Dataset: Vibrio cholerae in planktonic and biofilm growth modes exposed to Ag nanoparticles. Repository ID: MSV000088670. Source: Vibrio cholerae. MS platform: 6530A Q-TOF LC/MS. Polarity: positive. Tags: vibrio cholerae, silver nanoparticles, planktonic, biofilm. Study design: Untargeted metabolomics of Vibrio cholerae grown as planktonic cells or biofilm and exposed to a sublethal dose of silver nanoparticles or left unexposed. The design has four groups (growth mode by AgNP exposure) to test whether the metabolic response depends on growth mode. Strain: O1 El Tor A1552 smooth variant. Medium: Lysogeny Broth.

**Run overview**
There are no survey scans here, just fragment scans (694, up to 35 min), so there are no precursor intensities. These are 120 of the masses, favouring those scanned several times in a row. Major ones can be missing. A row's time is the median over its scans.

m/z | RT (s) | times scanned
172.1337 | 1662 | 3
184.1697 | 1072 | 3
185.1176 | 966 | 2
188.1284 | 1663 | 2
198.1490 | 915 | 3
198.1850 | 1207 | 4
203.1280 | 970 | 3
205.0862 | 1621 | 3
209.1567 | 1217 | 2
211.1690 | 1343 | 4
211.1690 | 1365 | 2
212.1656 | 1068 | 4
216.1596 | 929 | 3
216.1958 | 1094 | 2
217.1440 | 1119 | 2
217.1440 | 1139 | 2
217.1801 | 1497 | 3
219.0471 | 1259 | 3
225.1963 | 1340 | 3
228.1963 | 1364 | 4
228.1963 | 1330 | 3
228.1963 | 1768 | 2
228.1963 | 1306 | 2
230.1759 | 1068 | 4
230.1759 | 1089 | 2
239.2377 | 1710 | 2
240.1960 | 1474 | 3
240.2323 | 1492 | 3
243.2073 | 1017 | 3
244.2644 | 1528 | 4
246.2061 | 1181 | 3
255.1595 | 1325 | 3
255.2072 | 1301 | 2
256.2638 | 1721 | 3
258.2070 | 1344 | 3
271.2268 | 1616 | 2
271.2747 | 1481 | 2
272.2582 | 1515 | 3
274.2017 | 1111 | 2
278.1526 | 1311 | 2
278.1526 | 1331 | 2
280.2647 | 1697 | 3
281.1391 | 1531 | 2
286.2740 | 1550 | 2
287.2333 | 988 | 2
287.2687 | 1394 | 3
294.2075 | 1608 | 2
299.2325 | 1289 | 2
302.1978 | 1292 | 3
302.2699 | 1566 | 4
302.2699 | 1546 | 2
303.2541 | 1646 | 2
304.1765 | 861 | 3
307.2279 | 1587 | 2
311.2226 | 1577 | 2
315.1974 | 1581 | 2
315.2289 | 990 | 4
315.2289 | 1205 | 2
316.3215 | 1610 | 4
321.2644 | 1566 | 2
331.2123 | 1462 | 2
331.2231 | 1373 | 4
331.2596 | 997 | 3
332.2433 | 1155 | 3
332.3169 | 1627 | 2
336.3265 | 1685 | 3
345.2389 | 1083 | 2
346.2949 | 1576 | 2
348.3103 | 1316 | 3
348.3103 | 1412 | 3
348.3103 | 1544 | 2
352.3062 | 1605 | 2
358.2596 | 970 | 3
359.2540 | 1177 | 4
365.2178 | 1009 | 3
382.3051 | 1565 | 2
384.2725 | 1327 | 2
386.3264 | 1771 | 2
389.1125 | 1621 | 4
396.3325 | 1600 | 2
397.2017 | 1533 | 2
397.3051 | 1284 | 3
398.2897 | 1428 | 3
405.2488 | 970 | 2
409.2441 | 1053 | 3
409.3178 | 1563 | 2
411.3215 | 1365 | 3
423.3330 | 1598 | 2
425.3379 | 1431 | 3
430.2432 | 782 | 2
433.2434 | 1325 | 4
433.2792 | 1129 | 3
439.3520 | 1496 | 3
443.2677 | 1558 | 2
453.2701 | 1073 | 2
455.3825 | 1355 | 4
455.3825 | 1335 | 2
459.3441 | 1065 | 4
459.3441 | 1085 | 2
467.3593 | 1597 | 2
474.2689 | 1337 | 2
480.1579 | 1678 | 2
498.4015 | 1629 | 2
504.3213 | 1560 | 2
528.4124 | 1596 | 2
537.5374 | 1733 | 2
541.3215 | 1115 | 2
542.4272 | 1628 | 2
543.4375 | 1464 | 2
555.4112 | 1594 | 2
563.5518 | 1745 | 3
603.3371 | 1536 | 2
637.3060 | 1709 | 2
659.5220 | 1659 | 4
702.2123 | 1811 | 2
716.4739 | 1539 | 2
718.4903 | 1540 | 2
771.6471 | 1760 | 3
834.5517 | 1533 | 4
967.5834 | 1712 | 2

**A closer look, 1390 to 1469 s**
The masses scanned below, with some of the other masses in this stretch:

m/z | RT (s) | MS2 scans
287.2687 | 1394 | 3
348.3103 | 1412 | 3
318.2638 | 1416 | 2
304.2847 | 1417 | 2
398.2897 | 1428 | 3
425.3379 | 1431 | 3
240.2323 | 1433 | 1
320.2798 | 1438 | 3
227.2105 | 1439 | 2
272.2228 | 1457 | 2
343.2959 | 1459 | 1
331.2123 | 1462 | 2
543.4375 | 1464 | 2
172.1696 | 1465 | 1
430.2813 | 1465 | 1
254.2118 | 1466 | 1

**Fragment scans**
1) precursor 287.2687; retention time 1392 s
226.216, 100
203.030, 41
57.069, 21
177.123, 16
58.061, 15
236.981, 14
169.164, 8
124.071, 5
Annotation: Best ion formula, uncertain: C16H35N2O2+. (p = 0.51).
Annotated peaks:
  57.069 C4H9+
  226.216 C14H28NO+ loss of C2H7NO

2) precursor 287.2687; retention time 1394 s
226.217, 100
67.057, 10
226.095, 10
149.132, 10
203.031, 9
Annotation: Ranked ion formulas (unconfirmed): C16H35N2O2+ 0.19.

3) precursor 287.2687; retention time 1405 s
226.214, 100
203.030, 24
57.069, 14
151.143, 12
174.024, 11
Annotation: By mass alone: 57.069 C4H9+. Ranked ion formulas (unconfirmed): C16H35N2O2+ 0.11.

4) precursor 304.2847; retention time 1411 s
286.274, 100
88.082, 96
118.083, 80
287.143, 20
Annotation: Best ion formula, uncertain: C17H38NO3+. Much of the strong signal is not assigned to this ion.

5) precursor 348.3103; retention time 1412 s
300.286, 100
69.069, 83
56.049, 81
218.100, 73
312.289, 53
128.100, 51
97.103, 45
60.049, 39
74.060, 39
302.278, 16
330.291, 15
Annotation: Mass differences fit 2 H2O to 312.289. By mass alone: 74.060 C3H8NO+, 69.069 C5H9+, 56.049 C3H6N+. Ranked ion formulas (unconfirmed): C19H42NO4+ 0.24.

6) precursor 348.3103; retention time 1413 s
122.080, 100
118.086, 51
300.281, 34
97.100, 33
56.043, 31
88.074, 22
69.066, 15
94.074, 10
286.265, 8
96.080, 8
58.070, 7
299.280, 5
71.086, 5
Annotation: By mass alone: 122.080 C4H12NO3+, 118.086 C5H12NO2+, 97.100 C7H13+, 88.074 C4H10NO+.

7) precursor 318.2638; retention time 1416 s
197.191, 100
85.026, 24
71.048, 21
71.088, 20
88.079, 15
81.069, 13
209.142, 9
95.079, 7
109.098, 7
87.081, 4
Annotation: Ranked ion formulas (unconfirmed): C17H36NO4+ 0.36.

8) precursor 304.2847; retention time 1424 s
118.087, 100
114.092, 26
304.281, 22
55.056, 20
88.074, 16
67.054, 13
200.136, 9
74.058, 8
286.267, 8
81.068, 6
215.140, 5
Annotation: Best ion formula, uncertain: C17H38NO3+. (p = 0.51).
Annotated peaks:
  67.054 C5H7+
  81.068 C6H9+
  88.074 C4H10NO+
  114.092 C6H12NO+
  118.087 C5H12NO2+
  304.281 C17H38NO3+ precursor

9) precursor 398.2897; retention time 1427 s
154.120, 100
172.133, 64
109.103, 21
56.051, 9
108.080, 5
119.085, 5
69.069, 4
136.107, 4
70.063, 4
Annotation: Likely formula C22H39NO5 ([M+H]+, ion C22H40NO5+). (p = 0.96). Likely class: Fatty Acyls.
Structure candidates for C22H39NO5 [M+H]+, most likely first:
  O=C(O)CCCCCCCCCCCC(=O)NCC1(CC(=O)O)CCCCC1 (in silico): 10%
  not listed: 90%
Annotated peaks:
  56.051 C3H6N+
  69.069 C5H9+
  108.080 C7H10N+
  119.085 C9H11+
  154.120 C9H16NO+
  172.133 C9H18NO2+

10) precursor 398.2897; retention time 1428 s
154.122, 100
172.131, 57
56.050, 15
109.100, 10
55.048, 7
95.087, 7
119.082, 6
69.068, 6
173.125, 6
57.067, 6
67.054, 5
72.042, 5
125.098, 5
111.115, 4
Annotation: Likely formula C22H39NO5 ([M+H]+, ion C22H40NO5+). A better scan would help confirm this. (p = 0.92).
Annotated peaks:
  56.050 C3H6N+
  67.054 C5H7+
  95.087 C7H11+
  109.100 C8H13+
  154.122 C9H16NO+
  172.131 C9H18NO2+

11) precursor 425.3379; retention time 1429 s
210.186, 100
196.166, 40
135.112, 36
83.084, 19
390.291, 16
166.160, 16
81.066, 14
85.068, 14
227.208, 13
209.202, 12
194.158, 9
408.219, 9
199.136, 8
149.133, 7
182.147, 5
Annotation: Best ion formula, uncertain: C24H45N2O4+. A better scan would help confirm this. (p = 0.82).
Annotated peaks:
  83.084 C6H11+
  135.112 C5H15N2O2+
  149.133 C11H17+
  209.202 C13H25N2+
  210.186 C13H24NO+

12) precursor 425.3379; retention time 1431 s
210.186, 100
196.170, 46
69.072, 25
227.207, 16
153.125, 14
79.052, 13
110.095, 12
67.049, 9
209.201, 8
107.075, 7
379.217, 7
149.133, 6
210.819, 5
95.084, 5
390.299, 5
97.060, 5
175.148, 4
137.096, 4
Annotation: Best ion formula, uncertain: C24H45N2O4+. A better scan would help confirm this. (p = 0.79).
Annotated peaks:
  95.084 C7H11+
  110.095 C7H12N+
  137.096 C9H13O+
  149.133 C11H17+
  153.125 C10H17O+
  175.148 C13H19+
  196.170 C12H22NO+
  209.201 C13H25N2+
  210.186 C13H24NO+
  390.299 C24H40NO3+ loss of H2O + NH3

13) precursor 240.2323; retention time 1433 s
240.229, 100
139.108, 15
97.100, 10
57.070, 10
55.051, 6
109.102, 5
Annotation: Ion formula C15H30NO+; adduct and structure open. (p = 0.97).
Annotated peaks:
  57.070 C4H9+
  97.100 C7H13+
  109.102 C8H13+
  240.229 C15H30NO+ precursor

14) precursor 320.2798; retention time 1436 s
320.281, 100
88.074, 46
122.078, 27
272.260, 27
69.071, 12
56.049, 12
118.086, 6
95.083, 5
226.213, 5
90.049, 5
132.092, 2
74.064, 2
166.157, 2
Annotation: Ion formula C17H38NO4+; adduct and structure open. (p = 0.92).
Structure candidates for C17H37NO4 [M+H]+, most likely first:
  [O-][N+](CCO)(CCO)CCCCCCCCCCCCCO (in silico): 6%
  CCCCCCCCCCCC(O)C[N+]([O-])(CCO)CCO (in silico): 5%
  CCCCCCCCCCC(O)CC[N+]([O-])(CCO)CCO (in silico): 3%
  not listed: 86%
Annotated peaks:
  56.049 C3H6N+
  69.071 C5H9+
  88.074 C4H10NO+
  118.086 C5H12NO2+
  166.157 C11H20N+
  226.213 C14H28NO+
  272.260 C16H34NO2+ loss of CH4O2
  320.281 C17H38NO4+ precursor

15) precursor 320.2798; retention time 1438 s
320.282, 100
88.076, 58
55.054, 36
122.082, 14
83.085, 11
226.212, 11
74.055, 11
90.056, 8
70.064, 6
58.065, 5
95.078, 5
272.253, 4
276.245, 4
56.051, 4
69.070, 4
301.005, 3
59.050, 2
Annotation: Ranked ion formulas (unconfirmed): C17H38NO4+ 0.56. If C17H38NO4+: assigned product ions: 83.085 C6H11+, 69.070 C5H9+, 59.050 C3H7O+, 55.054 C4H7+.

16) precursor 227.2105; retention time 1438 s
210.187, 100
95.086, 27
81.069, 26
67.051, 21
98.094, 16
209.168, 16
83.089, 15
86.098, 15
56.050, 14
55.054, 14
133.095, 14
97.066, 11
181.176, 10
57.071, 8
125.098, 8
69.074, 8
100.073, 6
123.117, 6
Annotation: Ion formula C13H27N2O+; adduct and structure open. A better scan would help confirm this.

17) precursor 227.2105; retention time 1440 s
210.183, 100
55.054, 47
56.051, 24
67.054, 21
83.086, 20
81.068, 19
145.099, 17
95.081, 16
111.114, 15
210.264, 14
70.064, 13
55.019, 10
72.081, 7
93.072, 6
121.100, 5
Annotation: Likely formula C13H26N2O ([M+H]+, ion C13H27N2O+). (p = 0.84).
Annotated peaks:
  55.019 C3H3O+
  55.054 C4H7+
  67.054 C5H7+
  70.064 C4H8N+
  72.081 C4H10N+
  81.068 C6H9+
  83.086 C6H11+
  121.100 C9H13+
  210.183 C13H24NO+ loss of NH3

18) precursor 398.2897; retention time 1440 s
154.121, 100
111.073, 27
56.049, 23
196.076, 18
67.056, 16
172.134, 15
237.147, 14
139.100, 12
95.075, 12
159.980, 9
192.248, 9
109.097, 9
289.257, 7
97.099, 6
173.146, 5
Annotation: Best ion formula, uncertain: C22H40NO5+. A better scan would help confirm this. (p = 0.81).
Annotated peaks:
  56.049 C3H6N+
  154.121 C9H16NO+
  172.134 C9H18NO2+
  237.147 C14H21O3+

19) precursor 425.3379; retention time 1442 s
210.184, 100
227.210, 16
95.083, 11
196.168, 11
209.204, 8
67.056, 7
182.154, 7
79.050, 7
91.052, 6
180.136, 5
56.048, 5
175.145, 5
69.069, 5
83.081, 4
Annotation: Ion formula C24H45N2O4+; adduct and structure open. (p = 0.91).
Annotated peaks:
  56.048 C3H6N+
  69.069 C5H9+
  95.083 C7H11+
  175.145 C13H19+
  180.136 C11H18NO+
  182.154 C11H20NO+
  196.168 C12H22NO+
  210.184 C13H24NO+
  227.210 C13H27N2O+

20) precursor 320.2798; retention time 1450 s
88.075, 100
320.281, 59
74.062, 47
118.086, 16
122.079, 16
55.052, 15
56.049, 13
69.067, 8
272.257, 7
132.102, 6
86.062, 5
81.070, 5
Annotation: Ion formula C17H38NO4+; adduct and structure open. (p = 0.92).
Structure candidates for C17H37NO4 [M+H]+, most likely first:
  [O-][N+](CCO)(CCO)CCCCCCCCCCCCCO (in silico): 6%
  CCCCCCCCCCCC(O)C[N+]([O-])(CCO)CCO (in silico): 5%
  CCCCCCCCCCC(O)CC[N+]([O-])(CCO)CCO (in silico): 3%
  not listed: 86%
Annotated peaks:
  56.049 C3H6N+
  81.070 C6H9+
  88.075 C4H10NO+
  118.086 C5H12NO2+
  122.079 C4H12NO3+
  132.102 C6H14NO2+
  272.257 C16H34NO2+ loss of CH4O2
  320.281 C17H38NO4+ precursor

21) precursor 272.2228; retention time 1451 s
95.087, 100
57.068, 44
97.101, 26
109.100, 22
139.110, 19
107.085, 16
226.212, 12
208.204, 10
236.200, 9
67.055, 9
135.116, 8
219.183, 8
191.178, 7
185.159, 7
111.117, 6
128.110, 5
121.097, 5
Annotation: Likely formula C15H29NO3 ([M+H]+, ion C15H30NO3+).

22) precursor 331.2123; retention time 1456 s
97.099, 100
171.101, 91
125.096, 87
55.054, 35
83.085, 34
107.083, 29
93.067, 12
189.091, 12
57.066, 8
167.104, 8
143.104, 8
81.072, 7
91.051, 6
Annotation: Likely formula C17H30O6 ([M+H]+, ion C17H31O6+). (p = 0.74).
Structure candidates for C17H30O6 [M+H]+, most likely first:
  O=C(O)CCCCCCCOC(=O)CCCCCCCC(=O)O (in silico): 11%
  not listed: 89%
Annotated peaks:
  55.054 C4H7+
  83.085 C6H11+
  97.099 C7H13+
  125.096 C8H13O+
  167.104 C10H15O2+
  171.101 C9H15O3+

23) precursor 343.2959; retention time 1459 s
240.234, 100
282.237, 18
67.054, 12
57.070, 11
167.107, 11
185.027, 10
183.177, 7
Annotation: Ion formula C19H39N2O3+; adduct and structure open.

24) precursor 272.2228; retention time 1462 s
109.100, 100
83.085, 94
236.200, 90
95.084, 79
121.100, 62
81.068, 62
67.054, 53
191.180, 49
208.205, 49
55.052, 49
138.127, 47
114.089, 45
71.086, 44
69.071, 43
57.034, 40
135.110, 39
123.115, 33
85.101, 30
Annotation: Likely formula C15H29NO3 ([M+H]+, ion C15H30NO3+). (p = 0.92).
Structure candidates for C15H29NO3 [M+H]+, most likely first:
  15-amino-15-oxopentadecanoic acid, NC(=O)CCCCCCCCCCCCCC(=O)O (in silico): 13%
  not listed: 87%
Annotated peaks:
  57.034 C3H5O+
  67.054 C5H7+
  69.071 C5H9+
  71.086 C5H11+
  81.068 C6H9+
  83.085 C6H11+
  85.101 C6H13+
  95.084 C7H11+
  109.100 C8H13+
  114.089 C6H12NO+
  121.100 C9H13+
  123.115 C9H15+
  138.127 C9H16N+
  191.180 C14H23+
  208.205 C14H26N+ loss of CH2O2 + H2O
  236.200 C15H26NO+ loss of 2 H2O

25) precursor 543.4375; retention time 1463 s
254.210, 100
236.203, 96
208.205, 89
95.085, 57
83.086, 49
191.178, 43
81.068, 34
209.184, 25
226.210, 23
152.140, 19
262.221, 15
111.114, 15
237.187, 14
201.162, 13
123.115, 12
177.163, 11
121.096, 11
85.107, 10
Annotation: Best ion formula, uncertain: C30H59N2O6+. (p = 0.57).
Annotated peaks:
  81.068 C6H9+
  83.086 C6H11+
  95.085 C7H11+
  121.096 C4H13N2O2+
  177.163 C13H21+
  191.178 C14H23+
  201.162 C15H21+
  208.205 C14H26N+
  254.210 C15H28NO2+

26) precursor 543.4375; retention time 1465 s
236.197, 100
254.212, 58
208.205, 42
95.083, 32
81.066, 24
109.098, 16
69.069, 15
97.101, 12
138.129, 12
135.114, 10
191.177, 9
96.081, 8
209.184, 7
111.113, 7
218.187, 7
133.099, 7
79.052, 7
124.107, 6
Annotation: Best ion formula, uncertain: C30H59N2O6+. A better scan would help confirm this. (p = 0.81).
Annotated peaks:
  69.069 C5H9+
  79.052 C6H7+
  95.083 C7H11+
  96.081 C6H10N+
  97.101 C7H13+
  133.099 C10H13+
  135.114 C5H15N2O2+
  191.177 C14H23+
  208.205 C14H26N+
  254.212 C15H28NO2+

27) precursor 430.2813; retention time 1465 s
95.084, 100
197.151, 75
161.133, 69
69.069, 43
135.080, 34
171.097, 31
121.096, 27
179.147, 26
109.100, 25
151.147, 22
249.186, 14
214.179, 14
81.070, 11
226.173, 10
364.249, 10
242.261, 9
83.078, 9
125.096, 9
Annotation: By mass alone: 81.070 C6H9+, 69.069 C5H9+.

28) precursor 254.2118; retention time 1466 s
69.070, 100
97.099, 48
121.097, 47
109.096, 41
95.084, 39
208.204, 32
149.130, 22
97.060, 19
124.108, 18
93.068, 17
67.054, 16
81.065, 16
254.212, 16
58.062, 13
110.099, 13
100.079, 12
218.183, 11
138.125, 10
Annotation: Ion formula C15H28NO2+; adduct and structure open. Much of the strong signal is not assigned to this ion.

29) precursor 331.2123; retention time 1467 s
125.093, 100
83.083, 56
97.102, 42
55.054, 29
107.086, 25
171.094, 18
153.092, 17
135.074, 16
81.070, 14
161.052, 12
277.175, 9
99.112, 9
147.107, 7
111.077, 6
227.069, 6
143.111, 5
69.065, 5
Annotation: By mass alone: 107.086 C8H11+, 97.102 C7H13+, 81.070 C6H9+, 55.054 C4H7+.

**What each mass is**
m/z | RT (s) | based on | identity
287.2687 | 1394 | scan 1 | tentatively C16H35N2O2+
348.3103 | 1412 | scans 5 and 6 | not assigned
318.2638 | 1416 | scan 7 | not assigned
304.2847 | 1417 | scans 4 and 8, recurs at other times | tentatively C17H38NO3+ (the spectrum may be mixed) (perhaps background, or a peak's tail)
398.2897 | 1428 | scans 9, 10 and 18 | probably C22H39NO5 [M+H]+
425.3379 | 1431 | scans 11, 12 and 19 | tentatively C24H45N2O4+
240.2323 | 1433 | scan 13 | C15H30NO+
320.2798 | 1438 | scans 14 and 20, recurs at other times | C17H38NO4+ (perhaps background, or a peak's tail)
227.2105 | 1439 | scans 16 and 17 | probably C13H26N2O [M+H]+
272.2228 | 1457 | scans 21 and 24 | probably C15H29NO3 [M+H]+
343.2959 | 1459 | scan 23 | probably C19H39N2O3+
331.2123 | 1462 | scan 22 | probably C17H30O6 [M+H]+
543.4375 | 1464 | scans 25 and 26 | tentatively C30H59N2O6+
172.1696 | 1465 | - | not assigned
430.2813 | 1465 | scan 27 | not assigned
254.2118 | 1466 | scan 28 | probably C15H28NO2+ (the spectrum may be mixed)